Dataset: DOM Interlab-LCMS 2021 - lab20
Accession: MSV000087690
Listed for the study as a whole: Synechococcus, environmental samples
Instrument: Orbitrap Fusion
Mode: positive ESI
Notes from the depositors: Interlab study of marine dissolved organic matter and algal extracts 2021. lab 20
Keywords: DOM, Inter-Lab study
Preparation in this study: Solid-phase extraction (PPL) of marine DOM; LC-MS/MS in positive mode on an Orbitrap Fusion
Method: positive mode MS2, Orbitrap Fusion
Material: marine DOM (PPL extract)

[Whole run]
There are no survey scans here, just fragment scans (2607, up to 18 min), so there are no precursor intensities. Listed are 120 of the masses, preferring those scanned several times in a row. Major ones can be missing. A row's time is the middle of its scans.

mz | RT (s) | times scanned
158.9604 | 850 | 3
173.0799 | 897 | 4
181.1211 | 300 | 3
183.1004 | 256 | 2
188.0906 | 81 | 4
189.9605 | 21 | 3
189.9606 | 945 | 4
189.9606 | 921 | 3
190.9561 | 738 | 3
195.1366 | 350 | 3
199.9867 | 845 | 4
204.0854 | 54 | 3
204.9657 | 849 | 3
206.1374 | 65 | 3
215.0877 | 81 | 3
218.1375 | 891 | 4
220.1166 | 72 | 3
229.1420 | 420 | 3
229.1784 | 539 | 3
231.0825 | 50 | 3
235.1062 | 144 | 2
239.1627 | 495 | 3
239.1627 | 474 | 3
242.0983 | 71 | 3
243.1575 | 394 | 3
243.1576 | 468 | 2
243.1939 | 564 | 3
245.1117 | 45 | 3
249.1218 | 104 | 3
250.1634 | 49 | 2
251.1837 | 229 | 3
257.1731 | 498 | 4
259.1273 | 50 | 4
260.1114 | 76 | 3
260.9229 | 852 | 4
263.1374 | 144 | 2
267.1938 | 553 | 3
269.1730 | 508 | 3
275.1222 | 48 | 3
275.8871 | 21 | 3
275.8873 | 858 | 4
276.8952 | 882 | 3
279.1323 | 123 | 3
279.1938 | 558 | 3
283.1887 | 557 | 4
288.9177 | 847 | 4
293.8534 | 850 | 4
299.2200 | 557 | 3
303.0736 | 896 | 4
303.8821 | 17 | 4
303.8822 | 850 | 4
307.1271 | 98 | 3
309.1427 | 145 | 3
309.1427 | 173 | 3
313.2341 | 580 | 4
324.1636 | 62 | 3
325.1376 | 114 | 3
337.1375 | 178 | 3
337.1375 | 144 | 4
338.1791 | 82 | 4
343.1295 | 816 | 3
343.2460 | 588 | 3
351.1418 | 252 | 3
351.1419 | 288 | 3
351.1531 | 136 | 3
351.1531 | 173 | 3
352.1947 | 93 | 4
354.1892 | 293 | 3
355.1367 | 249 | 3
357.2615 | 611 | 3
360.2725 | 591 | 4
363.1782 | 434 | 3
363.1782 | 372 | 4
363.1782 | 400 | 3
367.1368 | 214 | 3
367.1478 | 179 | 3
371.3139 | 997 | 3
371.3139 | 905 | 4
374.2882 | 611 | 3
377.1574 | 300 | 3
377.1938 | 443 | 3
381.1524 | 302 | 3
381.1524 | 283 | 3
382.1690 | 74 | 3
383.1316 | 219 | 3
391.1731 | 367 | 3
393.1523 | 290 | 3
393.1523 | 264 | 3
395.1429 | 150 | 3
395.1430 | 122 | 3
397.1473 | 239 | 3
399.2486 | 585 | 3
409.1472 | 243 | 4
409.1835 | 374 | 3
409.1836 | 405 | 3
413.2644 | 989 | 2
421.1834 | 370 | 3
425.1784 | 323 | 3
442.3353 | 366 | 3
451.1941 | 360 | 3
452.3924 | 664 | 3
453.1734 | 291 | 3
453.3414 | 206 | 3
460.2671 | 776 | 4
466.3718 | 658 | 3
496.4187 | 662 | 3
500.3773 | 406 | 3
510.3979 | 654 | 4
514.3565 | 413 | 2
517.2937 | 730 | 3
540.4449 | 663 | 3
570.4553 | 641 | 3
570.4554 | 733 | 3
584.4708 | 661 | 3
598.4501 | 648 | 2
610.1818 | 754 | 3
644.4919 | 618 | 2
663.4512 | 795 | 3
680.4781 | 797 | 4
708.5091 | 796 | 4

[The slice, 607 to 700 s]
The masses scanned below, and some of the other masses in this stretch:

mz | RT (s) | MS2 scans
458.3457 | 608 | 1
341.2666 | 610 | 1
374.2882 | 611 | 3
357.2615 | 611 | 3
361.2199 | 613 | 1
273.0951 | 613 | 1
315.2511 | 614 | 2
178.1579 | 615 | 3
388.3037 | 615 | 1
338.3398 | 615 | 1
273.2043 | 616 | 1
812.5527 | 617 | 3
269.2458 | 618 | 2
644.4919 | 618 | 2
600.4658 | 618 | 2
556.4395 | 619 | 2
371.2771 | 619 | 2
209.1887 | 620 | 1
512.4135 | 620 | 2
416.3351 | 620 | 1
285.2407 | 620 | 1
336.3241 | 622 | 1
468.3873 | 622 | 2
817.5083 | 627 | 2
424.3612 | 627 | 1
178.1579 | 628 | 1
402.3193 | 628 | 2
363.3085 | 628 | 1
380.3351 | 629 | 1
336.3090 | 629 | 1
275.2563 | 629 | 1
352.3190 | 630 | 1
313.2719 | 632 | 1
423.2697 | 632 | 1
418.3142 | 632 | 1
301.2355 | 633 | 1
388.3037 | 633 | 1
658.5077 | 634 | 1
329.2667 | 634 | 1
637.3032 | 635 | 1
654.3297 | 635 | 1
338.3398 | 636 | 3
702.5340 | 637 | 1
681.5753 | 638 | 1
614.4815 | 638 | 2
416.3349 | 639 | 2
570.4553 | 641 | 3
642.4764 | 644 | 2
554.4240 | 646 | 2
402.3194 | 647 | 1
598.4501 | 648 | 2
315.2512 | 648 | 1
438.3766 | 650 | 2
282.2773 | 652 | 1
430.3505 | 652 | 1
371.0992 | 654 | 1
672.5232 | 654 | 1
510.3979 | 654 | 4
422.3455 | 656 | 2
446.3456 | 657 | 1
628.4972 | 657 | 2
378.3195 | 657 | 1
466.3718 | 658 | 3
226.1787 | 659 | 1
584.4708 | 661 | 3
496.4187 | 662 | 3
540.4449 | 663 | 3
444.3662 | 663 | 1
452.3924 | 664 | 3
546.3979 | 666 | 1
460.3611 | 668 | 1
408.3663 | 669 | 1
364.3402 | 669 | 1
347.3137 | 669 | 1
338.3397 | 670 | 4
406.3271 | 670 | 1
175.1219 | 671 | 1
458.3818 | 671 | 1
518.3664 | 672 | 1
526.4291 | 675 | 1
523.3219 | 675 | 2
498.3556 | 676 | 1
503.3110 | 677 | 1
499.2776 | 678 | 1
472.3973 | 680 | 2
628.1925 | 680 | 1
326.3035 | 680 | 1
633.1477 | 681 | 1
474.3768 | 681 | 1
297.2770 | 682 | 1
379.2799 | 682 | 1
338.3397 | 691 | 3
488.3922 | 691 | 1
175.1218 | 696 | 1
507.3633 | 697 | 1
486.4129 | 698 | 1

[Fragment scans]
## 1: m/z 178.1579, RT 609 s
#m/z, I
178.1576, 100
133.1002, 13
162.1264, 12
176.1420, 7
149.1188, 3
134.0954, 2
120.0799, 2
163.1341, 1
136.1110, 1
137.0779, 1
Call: Ion C12H20N+, likely [M+H]+ of C12H19N; structure open. Confidence 0.98. Class: Benzene and substituted derivatives.
Peaks:
- 120.0799: C8H10N+
- 133.1002: C10H13+
- 134.0954: C9H12N+
- 136.1110: C9H14N+
- 149.1188: C10H15N+•
- 162.1264: C11H16N+
- 163.1341: C11H17N+•
- 178.1576: C12H20N+ (precursor)
Chance of each structure for C12H19N [M+H]+:
- 2,6-Diisopropylaniline, CC(C)c1cccc(C(C)C)c1N (0.31)
- not listed (0.69)

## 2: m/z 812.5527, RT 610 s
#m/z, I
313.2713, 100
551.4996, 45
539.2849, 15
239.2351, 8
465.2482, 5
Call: SQDG 16:0_16:0, C41H78O12S, [M+NH4]+; sulfoquinovosyldiacylglycerol by its class-specific fragments. Branching and the place of the chain on the backbone are not determined.
Peaks:
- 239.2351: C16H31O+
- 313.2713: C19H37O3+
- 465.2482: C22H41O8S+
- 539.2849: C25H47O10S+
- 551.4996: C35H67O4+

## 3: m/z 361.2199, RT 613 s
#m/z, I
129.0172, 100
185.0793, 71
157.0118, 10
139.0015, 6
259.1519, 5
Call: Likely Tributyl citrate, CCCCOC(=O)CC(O)(CC(=O)OCCCC)C(=O)OCCCC (C18H32O7, [M+H]+). Confidence 0.82. Class: Carboxylic acids and derivatives.
Peaks:
- 129.0172: C5H5O4+
- 157.0118: C6H5O5+
- 185.0793: C9H13O4+
- 259.1519: C13H23O5+
Chance of each structure for C18H32O7 [M+H]+:
- Tributyl citrate, CCCCOC(=O)CC(O)(CC(=O)OCCCC)C(=O)OCCCC (0.82)
- tris(2-methylpropyl) 2-hydroxypropane-1,2,3-tricarboxylate, CC(C)COC(=O)CC(O)(CC(=O)OCC(C)C)C(=O)OCC(C)C (0.05)
- not listed (0.13)

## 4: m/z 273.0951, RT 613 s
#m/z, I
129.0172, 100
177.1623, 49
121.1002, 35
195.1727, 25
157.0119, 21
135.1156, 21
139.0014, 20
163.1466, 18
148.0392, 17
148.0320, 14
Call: Ion formula probably C12H17O7+. Confidence 0.85.
Peaks:
- 121.1002: C9H13+
- 129.0172: C5H5O4+
- 157.0119: C6H5O5+

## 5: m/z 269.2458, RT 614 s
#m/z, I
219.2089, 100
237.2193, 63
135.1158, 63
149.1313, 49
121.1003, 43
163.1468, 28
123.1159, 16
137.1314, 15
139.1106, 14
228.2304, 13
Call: A weak lead: FA 16:1 methyl ester, C17H32O2, [M+H]+. Confidence 0.57.
Peaks:
- 121.1003: C9H13+
- 123.1159: C9H15+
- 135.1158: C10H15+
- 137.1314: C10H17+
- 139.1106: C9H15O+
- 219.2089: C16H27+
- 237.2193: C16H29O+

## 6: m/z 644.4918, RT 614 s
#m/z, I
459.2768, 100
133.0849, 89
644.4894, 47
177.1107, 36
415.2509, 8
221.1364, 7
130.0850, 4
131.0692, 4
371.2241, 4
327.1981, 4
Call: Ion C32H70NO11+, likely [M+NH4]+ of C32H66O11; structure open. Confidence 0.85. Class: Organooxygen compounds.
Peaks:
- 131.0692: C6H11O3+
- 133.0849: C6H13O3+
- 177.1107: C8H17O4+
- 221.1364: C10H21O5+
- 327.1981: C14H31O8+
- 371.2241: C16H35O9+
- 415.2509: C18H39O10+
- 459.2768: C20H43O11+
- 644.4894: C32H70NO11+ (precursor)
Chance of each structure for C32H66O11 [M+NH4]+:
- CCCCCCCCCCCCOCCOCCOCCOCCOCCOCCOCCOCCOCCOCCO (0.52)
- not listed (0.48)

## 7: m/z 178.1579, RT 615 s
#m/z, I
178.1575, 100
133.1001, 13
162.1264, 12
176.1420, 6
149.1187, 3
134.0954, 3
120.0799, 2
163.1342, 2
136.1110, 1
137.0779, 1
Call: Ion C12H20N+, likely [M+H]+ of C12H19N; structure open. Confidence 0.98. Class: Benzene and substituted derivatives.
Peaks:
- 120.0799: C8H10N+
- 133.1001: C10H13+
- 134.0954: C9H12N+
- 136.1110: C9H14N+
- 149.1187: C10H15N+•
- 162.1264: C11H16N+
- 163.1342: C11H17N+•
- 178.1575: C12H20N+ (precursor)
Chance of each structure for C12H19N [M+H]+:
- 2,6-Diisopropylaniline, CC(C)c1cccc(C(C)C)c1N (0.31)
- not listed (0.69)

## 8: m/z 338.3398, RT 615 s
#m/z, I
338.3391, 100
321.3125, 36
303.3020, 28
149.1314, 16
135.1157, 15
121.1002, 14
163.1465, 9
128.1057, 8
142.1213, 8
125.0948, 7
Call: Tentative: FA 22:1 amide (C22H43NO, [M+H]+). Double-bond position and branching are not determined.
Peaks:
- 121.1002: C9H13+
- 128.1057: C7H14NO+
- 135.1157: C10H15+
- 142.1213: C8H16NO+
- 149.1314: C11H17+
- 163.1465: C12H19+
- 303.3020: C22H39+
- 321.3125: C22H41O+
- 338.3391: C22H44NO+ (precursor)

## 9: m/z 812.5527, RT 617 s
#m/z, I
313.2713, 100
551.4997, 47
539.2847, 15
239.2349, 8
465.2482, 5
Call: sulfoquinovosyldiacylglycerol; SQDG 16:0_16:0; C41H78O12S; [M+NH4]+.
Peaks:
- 239.2349: C16H31O+
- 313.2713: C19H37O3+
- 465.2482: C22H41O8S+
- 539.2847: C25H47O10S+
- 551.4997: C35H67O4+

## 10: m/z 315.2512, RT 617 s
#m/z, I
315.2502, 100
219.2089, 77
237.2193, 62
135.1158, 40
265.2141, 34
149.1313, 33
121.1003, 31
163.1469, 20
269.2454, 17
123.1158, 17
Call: Ion C18H35O4+, likely [M+H]+ of C18H34O4; structure open. Confidence 0.98.
Peaks:
- 121.1003: C9H13+
- 123.1158: C9H15+
- 135.1158: C10H15+
- 149.1313: C11H17+
- 163.1469: C12H19+
- 219.2089: C16H27+
- 237.2193: C16H29O+
- 265.2141: C17H29O2+
- 269.2454: C17H33O2+
- 315.2502: C18H35O4+ (precursor)

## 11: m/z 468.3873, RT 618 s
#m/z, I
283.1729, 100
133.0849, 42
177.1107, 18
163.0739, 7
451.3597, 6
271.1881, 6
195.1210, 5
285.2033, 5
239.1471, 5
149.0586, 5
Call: Ion C24H54NO7+, likely [M+NH4]+ of C24H50O7; structure open. Confidence 0.93. Class: Organooxygen compounds.
Peaks:
- 149.0586: C9H9O2+
- 163.0739: C10H11O2+
- 195.1210: C8H19O5+
- 239.1471: C10H23O6+
- 283.1729: C12H27O7+
- 451.3597: C24H51O7+

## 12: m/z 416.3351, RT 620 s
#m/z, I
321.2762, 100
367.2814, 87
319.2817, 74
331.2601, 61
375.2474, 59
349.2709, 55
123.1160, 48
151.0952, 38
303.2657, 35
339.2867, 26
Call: Ion C23H46NO5+, likely [M+NH4]+ of C23H42O5; structure open. Confidence 0.96.
Peaks:
- 123.1160: C9H15+
- 151.0952: C6H15O4+
- 303.2657: C21H35O+
- 319.2817: C18H39O4+
- 321.2762: C21H37O2+
- 331.2601: C22H35O2+
- 339.2867: C21H39O3+
- 349.2709: C22H37O3+
- 367.2814: C22H39O4+

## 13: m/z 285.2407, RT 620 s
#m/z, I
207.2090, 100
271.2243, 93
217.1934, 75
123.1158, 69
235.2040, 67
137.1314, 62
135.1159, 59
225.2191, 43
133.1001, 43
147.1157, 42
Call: Ion C17H33O3+, likely [M+H]+ of C17H32O3; structure open. Confidence 0.84.
Peaks:
- 123.1158: C9H15+
- 133.1001: C10H13+
- 135.1159: C10H15+
- 137.1314: C10H17+
- 147.1157: C11H15+
- 207.2090: C15H27+
- 217.1934: C16H25+
- 225.2191: C15H29O+
- 235.2040: C16H27O+
- 271.2243: C16H31O3+

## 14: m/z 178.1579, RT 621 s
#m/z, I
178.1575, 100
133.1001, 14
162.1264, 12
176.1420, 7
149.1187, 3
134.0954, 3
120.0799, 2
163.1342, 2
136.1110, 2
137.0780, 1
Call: Ion C12H20N+, likely [M+H]+ of C12H19N; structure open. Confidence 0.98.
Peaks:
- 120.0799: C8H10N+
- 133.1001: C10H13+
- 134.0954: C9H12N+
- 136.1110: C9H14N+
- 149.1187: C10H15N+•
- 162.1264: C11H16N+
- 163.1342: C11H17N+•
- 178.1575: C12H20N+ (precursor)
Chance of each structure for C12H19N [M+H]+:
- 2,6-Diisopropylaniline, CC(C)c1cccc(C(C)C)c1N (0.31)
- not listed (0.69)

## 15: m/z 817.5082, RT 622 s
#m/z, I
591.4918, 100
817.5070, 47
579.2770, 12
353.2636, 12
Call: A weak lead: SQDG 32:0, C41H78O12S, [M+Na]+. Confidence 0.69.
Peaks:
- 353.2636: C19H38NaO4+
- 817.5070: C41H78NaO12S+ (precursor)

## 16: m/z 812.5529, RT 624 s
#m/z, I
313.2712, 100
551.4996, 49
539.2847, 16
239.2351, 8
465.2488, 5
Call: The fragments point to sulfoquinovosyldiacylglycerol: SQDG 16:0_16:0, C41H78O12S, [M+NH4]+. The spectrum gives chain length, not branching or attachment site.
Peaks:
- 239.2351: C16H31O+
- 313.2712: C19H37O3+
- 465.2488: C22H41O8S+
- 539.2847: C25H47O10S+
- 551.4996: C35H67O4+

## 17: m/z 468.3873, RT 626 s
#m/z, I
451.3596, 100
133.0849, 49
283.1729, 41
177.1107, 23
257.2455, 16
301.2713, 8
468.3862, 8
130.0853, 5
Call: [M+NH4]+ of C24H50O7; a weak lead is Hexaethylene glycol monododecyl ether, CCCCCCCCCCCCOCCOCCOCCOCCOCCOCCO or something close to it. Confidence 0.68. Class: Organooxygen compounds.
Peaks:
- 257.2455: C16H33O2+
- 283.1729: C12H27O7+
- 451.3596: C24H51O7+
- 468.3862: C24H54NO7+ (precursor)

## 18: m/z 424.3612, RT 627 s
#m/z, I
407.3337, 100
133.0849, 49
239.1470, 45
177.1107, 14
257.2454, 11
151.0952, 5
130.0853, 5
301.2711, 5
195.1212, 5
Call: [M+NH4]+ of C22H46O6; probably Laureth-5, CCCCCCCCCCCCOCCOCCOCCOCCOCCO or a near isomer. Confidence 0.75. Class: Organooxygen compounds.
Peaks:
- 151.0952: C6H15O4+
- 195.1212: C8H19O5+
- 239.1470: C10H23O6+
- 407.3337: C22H47O6+

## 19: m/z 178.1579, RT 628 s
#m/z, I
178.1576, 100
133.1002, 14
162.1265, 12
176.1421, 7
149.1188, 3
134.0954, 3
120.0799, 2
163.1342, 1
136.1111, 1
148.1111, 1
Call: Ion C12H20N+, likely [M+H]+ of C12H19N; structure open. Confidence 0.98. Class: Benzene and substituted derivatives.
Peaks:
- 120.0799: C8H10N+
- 133.1002: C10H13+
- 134.0954: C9H12N+
- 136.1111: C9H14N+
- 148.1111: C10H14N+
- 149.1188: C10H15N+•
- 162.1265: C11H16N+
- 163.1342: C11H17N+•
- 178.1576: C12H20N+ (precursor)
Chance of each structure for C12H19N [M+H]+:
- 2,6-Diisopropylaniline, CC(C)c1cccc(C(C)C)c1N (0.31)
- not listed (0.69)

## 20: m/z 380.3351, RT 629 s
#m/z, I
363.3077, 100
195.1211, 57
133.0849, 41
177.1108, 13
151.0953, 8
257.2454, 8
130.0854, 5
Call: [M+NH4]+ of C20H42O5; probably 3,6,9,12-Tetraoxatetracosan-1-ol, CCCCCCCCCCCCOCCOCCOCCOCCO or a near isomer. Confidence 0.77. Class: Organooxygen compounds.
Peaks:
- 151.0953: C6H15O4+
- 195.1211: C8H19O5+
- 363.3077: C20H43O5+

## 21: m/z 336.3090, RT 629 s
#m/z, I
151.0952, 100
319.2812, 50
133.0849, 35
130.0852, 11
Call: [M+NH4]+ of C18H38O4; probably Triethylene Glycol Monododecyl Ether, CCCCCCCCCCCCOCCOCCOCCO or a near isomer. Confidence 0.77. Class: Organooxygen compounds.
Peaks:
- 151.0952: C6H15O4+
- 319.2812: C18H39O4+

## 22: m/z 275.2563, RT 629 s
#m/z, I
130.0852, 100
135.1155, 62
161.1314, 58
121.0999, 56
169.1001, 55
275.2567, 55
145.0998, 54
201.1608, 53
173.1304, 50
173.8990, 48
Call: Unknown.

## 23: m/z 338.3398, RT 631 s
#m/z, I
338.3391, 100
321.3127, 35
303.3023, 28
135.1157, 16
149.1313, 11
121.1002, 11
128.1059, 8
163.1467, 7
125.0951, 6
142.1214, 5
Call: C22H43NO, [M+H]+: FA 22:1 amide or an isomer (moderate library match). The chain is known only by its carbons and double bonds. Compound class: fatty acid amide.
Peaks:
- 121.1002: C9H13+
- 128.1059: C7H14NO+
- 135.1157: C10H15+
- 142.1214: C8H16NO+
- 149.1313: C11H17+
- 163.1467: C12H19+
- 303.3023: C22H39+
- 321.3127: C22H41O+
- 338.3391: C22H44NO+ (precursor)

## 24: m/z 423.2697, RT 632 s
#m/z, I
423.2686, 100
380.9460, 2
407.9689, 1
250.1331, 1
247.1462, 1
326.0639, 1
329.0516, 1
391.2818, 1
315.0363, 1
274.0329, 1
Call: Ion formula probably C22H40NaO6+. Another ion of the same compound would help confirm this.

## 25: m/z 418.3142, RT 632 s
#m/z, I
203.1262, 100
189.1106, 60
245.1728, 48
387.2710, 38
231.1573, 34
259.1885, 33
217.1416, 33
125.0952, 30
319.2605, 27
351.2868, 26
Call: Ion formula probably C22H44NO6+. Confidence 0.56.
Peaks:
- 125.0952: C8H13O+
- 189.1106: C9H17O4+
- 203.1262: C10H19O4+
- 217.1416: C11H21O4+
- 231.1573: C12H23O4+
- 245.1728: C13H25O4+
- 259.1885: C14H27O4+
- 319.2605: C21H35O2+
- 387.2710: C21H39O6+

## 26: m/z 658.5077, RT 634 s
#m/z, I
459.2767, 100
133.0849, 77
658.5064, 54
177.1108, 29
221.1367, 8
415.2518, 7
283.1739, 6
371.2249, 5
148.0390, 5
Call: Ion C33H72NO11+, likely [M+NH4]+ of C33H68O11; structure open. Confidence 0.86.
Peaks:
- 133.0849: C6H13O3+
- 177.1108: C8H17O4+
- 221.1367: C10H21O5+
- 283.1739: C12H27O7+
- 371.2249: C16H35O9+
- 415.2518: C18H39O10+
- 459.2767: C20H43O11+
- 658.5064: C33H72NO11+ (precursor)
Chance of each structure for C33H68O11 [M+NH4]+:
- CCCCCCCCCCCC(C)OCCOCCOCCOCCOCCOCCOCCOCCOCCOCCO (0.13)
- C13-Alcohol-10-ethoxylate, CCCCCCCCCCCCCOCCOCCOCCOCCOCCOCCOCCOCCOCCOCCO (0.11)
- not listed (0.76)

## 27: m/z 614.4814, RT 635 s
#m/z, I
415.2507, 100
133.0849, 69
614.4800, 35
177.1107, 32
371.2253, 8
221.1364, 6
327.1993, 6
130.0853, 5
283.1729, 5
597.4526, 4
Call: Ion C31H68NO10+, likely [M+NH4]+ of C31H64O10; structure open. Confidence 0.84.
Peaks:
- 133.0849: C6H13O3+
- 177.1107: C8H17O4+
- 221.1364: C10H21O5+
- 283.1729: C12H27O7+
- 327.1993: C14H31O8+
- 371.2253: C16H35O9+
- 415.2507: C18H39O10+
- 597.4526: C31H65O10+
- 614.4800: C31H68NO10+ (precursor)
Chance of each structure for C31H64O10 [M+NH4]+:
- CCCCCCCCCCCCCOCCOCCOCCOCCOCCOCCOCCOCCOCCO (0.05)
- CCCCCCCC(CCCCC)OCCOCCOCCOCCOCCOCCOCCOCCOCCO (0.05)
- CCCCCCCCCCCC(C)OCCOCCOCCOCCOCCOCCOCCOCCOCCO (in silico) (0.03)
- not listed (0.87)

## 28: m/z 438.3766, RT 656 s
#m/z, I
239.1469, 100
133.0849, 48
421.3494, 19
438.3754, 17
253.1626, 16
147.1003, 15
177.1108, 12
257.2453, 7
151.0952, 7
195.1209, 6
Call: Ion C23H52NO6+, likely [M+NH4]+ of C23H48O6; structure open. Confidence 0.89. Class: Organooxygen compounds.
Peaks:
- 147.1003: C7H15O3+
- 151.0952: C6H15O4+
- 195.1209: C8H19O5+
- 239.1469: C10H23O6+
- 253.1626: C11H25O6+
- 421.3494: C23H49O6+
- 438.3754: C23H52NO6+ (precursor)
Chance of each structure for C23H48O6 [M+NH4]+:
- 2-[2-[2-[2-(2-tridecoxyethoxy)ethoxy]ethoxy]ethoxy]ethanol, CCCCCCCCCCCCCOCCOCCOCCOCCOCCO (0.16)
- CCCCCCCCCCCC(C)OCCOCCOCCOCCOCCO (in silico) (0.12)
- not listed (0.72)

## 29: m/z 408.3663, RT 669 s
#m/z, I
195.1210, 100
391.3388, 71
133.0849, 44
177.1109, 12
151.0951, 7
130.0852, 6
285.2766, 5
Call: Ion C22H50NO5+, likely [M+NH4]+ of C22H46O5; structure open. Confidence 0.96. Class: Organooxygen compounds.
Peaks:
- 151.0951: C6H15O4+
- 195.1210: C8H19O5+
- 391.3388: C22H47O5+
Chance of each structure for C22H46O5 [M+NH4]+:
- 2-[2-[2-(2-tetradecoxyethoxy)ethoxy]ethoxy]ethanol, CCCCCCCCCCCCCCOCCOCCOCCOCCO (0.50)
- not listed (0.50)

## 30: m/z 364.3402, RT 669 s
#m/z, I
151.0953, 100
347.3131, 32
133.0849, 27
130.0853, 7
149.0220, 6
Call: Ion C20H46NO4+, likely [M+NH4]+ of C20H42O4; structure open. Confidence 0.95. Class: Organooxygen compounds.
Peaks:
- 151.0953: C6H15O4+
- 347.3131: C20H43O4+
Chance of each structure for C20H42O4 [M+NH4]+:
- 2-[2-(2-tetradecoxyethoxy)ethoxy]ethanol, CCCCCCCCCCCCCCOCCOCCOCCO (0.45)
- CCC(C)CCCCCCCCCCOCCOCCOCCO (in silico) (0.03)
- not listed (0.52)

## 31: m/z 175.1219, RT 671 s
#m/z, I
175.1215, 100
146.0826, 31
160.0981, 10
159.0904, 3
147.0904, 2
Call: Ion C11H15N2+, likely [M+H]+ of C11H14N2; structure open. Confidence 0.91.
Peaks:
- 146.0826: C9H10N2+•
- 147.0904: C9H11N2+
- 159.0904: C10H11N2+
- 160.0981: C10H12N2+•
- 175.1215: C11H15N2+ (precursor)
Chance of each structure:
- 6-methyl-2-propyl-1H-benzimidazole, CCCc1nc2ccc(C)cc2[nH]1 as [M+H]+ (0.19)
- 1-ethyl-2,3-dimethylbenzimidazol-3-ium, CCn1c(C)[n+](C)c2ccccc21 as [M]+ (0.03)
- not listed (0.78)

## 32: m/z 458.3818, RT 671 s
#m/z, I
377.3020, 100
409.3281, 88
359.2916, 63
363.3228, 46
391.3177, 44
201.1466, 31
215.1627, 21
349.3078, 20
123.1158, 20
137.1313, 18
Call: Ion C26H52NO5+, likely [M+NH4]+ of C26H48O5; structure open. Confidence 0.87.
Peaks:
- 123.1158: C9H15+
- 137.1313: C10H17+
- 201.1466: C11H21O3+
- 215.1627: C12H23O3+
- 349.3078: C23H41O2+
- 359.2916: C24H39O2+
- 363.3228: C24H43O2+
- 377.3020: C24H41O3+
- 391.3177: C25H43O3+
- 409.3281: C25H45O4+

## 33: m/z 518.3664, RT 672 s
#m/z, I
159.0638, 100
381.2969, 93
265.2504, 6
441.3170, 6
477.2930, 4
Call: Ion C27H52NO8+, likely [M+NH4]+ of C27H48O8; structure open. Confidence 0.98.
Peaks:
- 159.0638: C7H11O4+
- 265.2504: C18H33O+
- 381.2969: C23H41O4+
- 441.3170: C25H45O6+
Chance of each structure for C27H48O8 [M+NH4]+:
- 2,3-diacetyloxypropyl 12-acetyloxyoctadecanoate, CCCCCCC(CCCCCCCCCCC(=O)OCC(COC(C)=O)OC(C)=O)OC(C)=O (0.45)
- 1,3-diacetyloxypropan-2-yl 12-acetyloxyoctadecanoate, CCCCCCC(CCCCCCCCCCC(=O)OC(COC(C)=O)COC(C)=O)OC(C)=O (0.07)
- CCCCCCCC(CCCCCCCCCC(=O)OCC(COC(C)=O)OC(C)=O)OC(C)=O (0.06)
- 2,3-diacetyloxypropyl 9-acetyloxyoctadecanoate, CCCCCCCCCC(CCCCCCCC(=O)OCC(COC(C)=O)OC(C)=O)OC(C)=O (0.04)
- 1,3-diacetyloxypropan-2-yl 10-acetyloxyoctadecanoate, CCCCCCCCC(CCCCCCCCC(=O)OC(COC(C)=O)COC(C)=O)OC(C)=O (0.03)
- not listed (0.35)

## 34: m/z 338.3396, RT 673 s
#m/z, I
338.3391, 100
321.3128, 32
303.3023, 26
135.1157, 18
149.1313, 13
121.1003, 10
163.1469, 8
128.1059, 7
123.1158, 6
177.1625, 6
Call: [M+H]+ of C22H43NO. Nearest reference: FA 22:1 amide; the fit is partial.
Peaks:
- 121.1003: C9H13+
- 123.1158: C9H15+
- 128.1059: C7H14NO+
- 135.1157: C10H15+
- 149.1313: C11H17+
- 163.1469: C12H19+
- 177.1625: C13H21+
- 303.3023: C22H39+
- 321.3128: C22H41O+
- 338.3391: C22H44NO+ (precursor)

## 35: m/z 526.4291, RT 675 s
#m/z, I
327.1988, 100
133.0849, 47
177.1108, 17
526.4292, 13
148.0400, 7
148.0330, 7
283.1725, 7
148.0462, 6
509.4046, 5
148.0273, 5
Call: Ion C27H60NO8+, likely [M+NH4]+ of C27H56O8; structure open. Confidence 0.87. Class: Organooxygen compounds.
Peaks:
- 283.1725: C12H27O7+
- 327.1988: C14H31O8+
- 526.4292: C27H60NO8+ (precursor)

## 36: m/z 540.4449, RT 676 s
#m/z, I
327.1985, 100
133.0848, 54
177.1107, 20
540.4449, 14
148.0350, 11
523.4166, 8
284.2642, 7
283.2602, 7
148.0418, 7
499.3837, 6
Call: Ion C28H62NO8+, likely [M+NH4]+ of C28H58O8; structure open. Confidence 0.80.
Peaks:
- 283.2602: C18H35O2+
- 327.1985: C14H31O8+
- 523.4166: C28H59O8+
- 540.4449: C28H62NO8+ (precursor)
Chance of each structure for C28H58O8 [M+NH4]+:
- CCCCCCCCCCCCCCOCCOCCOCCOCCOCCOCCOCCO (0.25)
- CCCCCCCCCCCCC(C)OCCOCCOCCOCCOCCOCCOCCO (in silico) (0.06)
- not listed (0.69)

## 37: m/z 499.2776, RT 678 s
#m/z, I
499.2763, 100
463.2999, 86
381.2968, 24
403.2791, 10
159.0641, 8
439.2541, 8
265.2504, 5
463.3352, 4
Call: Mass differences fit HCl to 463.2999. By mass alone: 159.0641 C7H11O4+.

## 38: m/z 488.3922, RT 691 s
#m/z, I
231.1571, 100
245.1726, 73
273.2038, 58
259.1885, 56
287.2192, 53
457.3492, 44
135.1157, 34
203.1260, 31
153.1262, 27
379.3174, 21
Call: Ion C27H54NO6+, likely [M+NH4]+ of C27H50O6; structure open. Confidence 0.92.
Peaks:
- 135.1157: C10H15+
- 153.1262: C10H17O+
- 203.1260: C10H19O4+
- 231.1571: C12H23O4+
- 245.1726: C13H25O4+
- 259.1885: C14H27O4+
- 273.2038: C15H29O4+
- 287.2192: C16H31O4+
- 379.3174: C24H43O3+
- 457.3492: C26H49O6+

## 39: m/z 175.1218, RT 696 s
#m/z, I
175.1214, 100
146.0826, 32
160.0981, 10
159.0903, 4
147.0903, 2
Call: Ion C11H15N2+, likely [M+H]+ of C11H14N2; structure open. Confidence 0.91.
Peaks:
- 146.0826: C9H10N2+•
- 147.0903: C9H11N2+
- 159.0903: C10H11N2+
- 160.0981: C10H12N2+•
- 175.1214: C11H15N2+ (precursor)
Chance of each structure:
- 6-methyl-2-propyl-1H-benzimidazole, CCCc1nc2ccc(C)cc2[nH]1 as [M+H]+ (0.19)
- 1-ethyl-2,3-dimethylbenzimidazol-3-ium, CCn1c(C)[n+](C)c2ccccc21 as [M]+ (0.03)
- not listed (0.78)

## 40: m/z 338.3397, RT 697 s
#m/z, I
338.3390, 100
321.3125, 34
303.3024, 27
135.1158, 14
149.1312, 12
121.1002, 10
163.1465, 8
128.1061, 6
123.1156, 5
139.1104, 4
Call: FA 22:1 amide, C22H43NO, [M+H]+ (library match). The chain is known only by its carbons and double bonds. Compound class: fatty acid amide.
Peaks:
- 121.1002: C9H13+
- 123.1156: C9H15+
- 128.1061: C7H14NO+
- 135.1158: C10H15+
- 139.1104: C9H15O+
- 149.1312: C11H17+
- 163.1465: C12H19+
- 303.3024: C22H39+
- 321.3125: C22H41O+
- 338.3390: C22H44NO+ (precursor)

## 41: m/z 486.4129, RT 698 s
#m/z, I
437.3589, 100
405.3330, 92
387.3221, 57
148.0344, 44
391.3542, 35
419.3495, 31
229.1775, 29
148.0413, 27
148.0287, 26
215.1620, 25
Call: Ion formula probably C28H56NO5+. Confidence 0.73.
Peaks:
- 215.1620: C12H23O3+
- 229.1775: C13H25O3+
- 387.3221: C26H43O2+
- 391.3542: C26H47O2+
- 405.3330: C26H45O3+
- 419.3495: C27H47O3+
- 437.3589: C27H49O4+

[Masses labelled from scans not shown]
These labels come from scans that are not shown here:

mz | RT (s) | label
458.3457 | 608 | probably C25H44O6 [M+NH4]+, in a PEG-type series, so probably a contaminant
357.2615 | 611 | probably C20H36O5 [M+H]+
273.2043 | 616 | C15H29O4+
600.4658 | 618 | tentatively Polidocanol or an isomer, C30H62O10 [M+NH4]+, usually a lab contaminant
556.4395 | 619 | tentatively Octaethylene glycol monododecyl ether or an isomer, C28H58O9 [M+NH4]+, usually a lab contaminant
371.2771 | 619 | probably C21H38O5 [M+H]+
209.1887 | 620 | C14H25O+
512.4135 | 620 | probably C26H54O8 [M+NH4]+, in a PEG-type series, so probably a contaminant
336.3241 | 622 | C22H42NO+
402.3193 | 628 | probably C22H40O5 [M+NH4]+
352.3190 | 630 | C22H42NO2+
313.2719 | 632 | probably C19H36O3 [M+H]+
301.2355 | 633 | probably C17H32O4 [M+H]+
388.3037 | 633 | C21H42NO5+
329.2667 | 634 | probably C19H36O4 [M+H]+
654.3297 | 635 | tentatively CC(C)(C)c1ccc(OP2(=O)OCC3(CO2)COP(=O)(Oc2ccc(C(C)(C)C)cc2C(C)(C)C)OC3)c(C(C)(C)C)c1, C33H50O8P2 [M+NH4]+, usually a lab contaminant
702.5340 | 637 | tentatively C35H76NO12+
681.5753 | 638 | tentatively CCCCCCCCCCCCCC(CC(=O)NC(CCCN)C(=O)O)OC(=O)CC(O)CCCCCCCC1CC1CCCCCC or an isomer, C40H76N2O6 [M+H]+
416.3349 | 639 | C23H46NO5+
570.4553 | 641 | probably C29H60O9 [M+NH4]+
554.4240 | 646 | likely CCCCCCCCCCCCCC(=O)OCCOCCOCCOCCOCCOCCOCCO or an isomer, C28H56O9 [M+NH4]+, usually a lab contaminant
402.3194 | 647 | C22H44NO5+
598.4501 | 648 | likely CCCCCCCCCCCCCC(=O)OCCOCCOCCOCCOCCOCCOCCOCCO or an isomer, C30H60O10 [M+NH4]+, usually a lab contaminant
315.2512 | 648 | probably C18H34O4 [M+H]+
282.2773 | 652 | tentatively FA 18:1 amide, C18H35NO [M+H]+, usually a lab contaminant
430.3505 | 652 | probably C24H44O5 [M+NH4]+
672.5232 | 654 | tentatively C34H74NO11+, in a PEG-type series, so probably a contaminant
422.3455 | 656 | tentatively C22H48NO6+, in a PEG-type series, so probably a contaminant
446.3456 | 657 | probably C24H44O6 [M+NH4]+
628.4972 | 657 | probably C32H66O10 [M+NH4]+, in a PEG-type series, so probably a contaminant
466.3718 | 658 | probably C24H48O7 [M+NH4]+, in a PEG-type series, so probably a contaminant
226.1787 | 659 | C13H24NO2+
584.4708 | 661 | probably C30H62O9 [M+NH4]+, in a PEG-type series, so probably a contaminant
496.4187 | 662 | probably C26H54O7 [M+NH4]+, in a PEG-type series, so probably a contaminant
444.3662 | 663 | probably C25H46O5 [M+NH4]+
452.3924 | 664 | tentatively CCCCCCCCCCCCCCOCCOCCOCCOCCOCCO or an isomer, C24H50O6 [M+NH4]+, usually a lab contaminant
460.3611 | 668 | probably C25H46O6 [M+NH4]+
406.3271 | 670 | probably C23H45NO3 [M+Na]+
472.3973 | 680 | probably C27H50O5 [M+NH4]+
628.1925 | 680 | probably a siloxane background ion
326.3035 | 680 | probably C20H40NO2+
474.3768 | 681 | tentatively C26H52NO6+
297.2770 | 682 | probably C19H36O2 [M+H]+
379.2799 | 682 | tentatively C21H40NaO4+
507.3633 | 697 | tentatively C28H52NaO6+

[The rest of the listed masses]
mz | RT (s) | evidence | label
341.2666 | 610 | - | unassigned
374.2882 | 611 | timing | probably [M+NH4]+ of the molecule that gives 357.2615 (C20H36O5)
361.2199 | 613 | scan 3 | likely Tributyl citrate, C18H32O7 [M+H]+, usually a lab contaminant
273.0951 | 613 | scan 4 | tentatively C12H17O7+
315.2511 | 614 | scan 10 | probably C18H34O4 [M+H]+
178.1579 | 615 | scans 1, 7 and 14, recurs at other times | probably C12H19N [M+H]+ (perhaps background, or a peak's tail)
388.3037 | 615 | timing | probably [M+NH4]+ of the molecule that gives 371.2771 (C21H38O5)
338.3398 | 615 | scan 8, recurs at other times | tentatively FA 22:1 amide or an isomer, C22H43NO [M+H]+, usually a lab contaminant (perhaps background, or a peak's tail)
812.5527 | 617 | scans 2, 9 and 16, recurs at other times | SQDG 16:0_16:0, C41H78O12S [M+NH4]+ (perhaps background, or a peak's tail)
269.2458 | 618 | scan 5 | tentatively FA 16:1 methyl ester, C17H32O2 [M+H]+
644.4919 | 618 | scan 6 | probably C32H66O11 [M+NH4]+, in a PEG-type series, so probably a contaminant
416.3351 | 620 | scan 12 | probably C23H42O5 [M+NH4]+
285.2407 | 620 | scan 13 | probably C17H32O3 [M+H]+
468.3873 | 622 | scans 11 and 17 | tentatively Hexaethylene glycol monododecyl ether or an isomer, C24H50O7 [M+NH4]+, usually a lab contaminant
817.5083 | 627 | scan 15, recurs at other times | tentatively SQDG 32:0, C41H78O12S [M+Na]+ (perhaps background, or a peak's tail)
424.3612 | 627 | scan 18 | likely Laureth-5 or an isomer, C22H46O6 [M+NH4]+, usually a lab contaminant
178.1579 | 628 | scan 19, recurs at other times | probably C12H19N [M+H]+ (perhaps background, or a peak's tail)
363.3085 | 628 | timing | probably [M+H]+ of the molecule that gives 380.3351 (likely 3,6,9,12-Tetraoxatetracosan-1-ol or an isomer), usually a lab contaminant
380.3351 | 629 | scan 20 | likely 3,6,9,12-Tetraoxatetracosan-1-ol or an isomer, C20H42O5 [M+NH4]+, usually a lab contaminant
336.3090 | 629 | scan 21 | likely Triethylene Glycol Monododecyl Ether or an isomer, C18H38O4 [M+NH4]+, usually a lab contaminant
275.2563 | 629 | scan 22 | unassigned
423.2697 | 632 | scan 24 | tentatively C22H40NaO6+
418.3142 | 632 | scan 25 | tentatively C22H44NO6+
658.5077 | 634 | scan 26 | probably C33H68O11 [M+NH4]+
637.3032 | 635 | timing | probably [M+H]+ of the molecule that gives 654.3297 (C33H50O8P2), usually a lab contaminant
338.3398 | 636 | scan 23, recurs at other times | tentatively FA 22:1 amide or an isomer, C22H43NO [M+H]+, usually a lab contaminant (perhaps background, or a peak's tail)
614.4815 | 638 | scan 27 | probably C31H64O10 [M+NH4]+
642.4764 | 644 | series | probably an ethoxylated polymer, in a series 44.026 Da apart in neutral mass
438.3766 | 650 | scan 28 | probably C23H48O6 [M+NH4]+
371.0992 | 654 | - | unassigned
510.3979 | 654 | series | probably an ethoxylated polymer, in a series 44.026 Da apart in neutral mass
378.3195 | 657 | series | probably an ethoxylated polymer, in a series 44.026 Da apart in neutral mass
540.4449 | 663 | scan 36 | probably C28H58O8 [M+NH4]+, in a PEG-type series, so probably a contaminant
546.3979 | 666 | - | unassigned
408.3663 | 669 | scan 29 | probably C22H46O5 [M+NH4]+, in a PEG-type series, so probably a contaminant
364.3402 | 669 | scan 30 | probably C20H42O4 [M+NH4]+, in a PEG-type series, so probably a contaminant
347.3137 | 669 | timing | probably [M+H]+ of the molecule that gives 364.3402 (C20H42O4), in a PEG-type series, so probably a contaminant
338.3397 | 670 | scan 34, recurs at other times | tentatively FA 22:1 amide or an isomer, C22H43NO [M+H]+, usually a lab contaminant (perhaps background, or a peak's tail)
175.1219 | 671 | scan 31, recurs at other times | probably C11H14N2 [M+H]+ (perhaps background, or a peak's tail)
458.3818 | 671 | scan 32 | probably C26H48O5 [M+NH4]+
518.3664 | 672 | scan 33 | probably C27H48O8 [M+NH4]+
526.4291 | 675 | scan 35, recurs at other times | probably C27H56O8 [M+NH4]+ (perhaps background, or a peak's tail)
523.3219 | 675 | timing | probably [M+Na]+ of the molecule that gives 518.3664 (C27H48O8)
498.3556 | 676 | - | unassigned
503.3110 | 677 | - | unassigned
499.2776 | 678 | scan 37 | unassigned
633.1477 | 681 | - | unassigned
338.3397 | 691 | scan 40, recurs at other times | putatively FA 22:1 amide, C22H43NO [M+H]+, usually a lab contaminant (perhaps background, or a peak's tail)
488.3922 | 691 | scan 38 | probably C27H50O6 [M+NH4]+
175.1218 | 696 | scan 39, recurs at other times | probably C11H14N2 [M+H]+ (perhaps background, or a peak's tail)
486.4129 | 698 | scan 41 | tentatively C28H56NO5+

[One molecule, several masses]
- At 611 s, 2 masses probably come from one molecule, C20H36O5: 357.2615 [M+H]+ and 374.2882 [M+NH4]+.
- At 619 s, 2 masses probably come from one molecule, C21H38O5: 371.2771 [M+H]+ and 388.3037 [M+NH4]+.
- At 629 s, 2 masses probably come from one molecule, likely 3,6,9,12-Tetraoxatetracosan-1-ol or an isomer (C20H42O5), usually a lab contaminant: 380.3351 [M+NH4]+ and 363.3085 [M+H]+.
- At 635 s, 2 masses probably come from one molecule, tentatively CC(C)(C)c1ccc(OP2(=O)OCC3(CO2)COP(=O)(Oc2ccc(C(C)(C)C)cc2C(C)(C)C)OC3)c(C(C)(C)C)c1 (C33H50O8P2), usually a lab contaminant: 654.3297 [M+NH4]+ and 637.3032 [M+H]+.
- At 669 s, 2 masses probably come from one molecule, C20H42O4, in a PEG-type series, so probably a contaminant: 364.3402 [M+NH4]+ and 347.3137 [M+H]+.
- At 672 s, 2 masses probably come from one molecule, C27H48O8: 518.3664 [M+NH4]+ and 523.3219 [M+Na]+.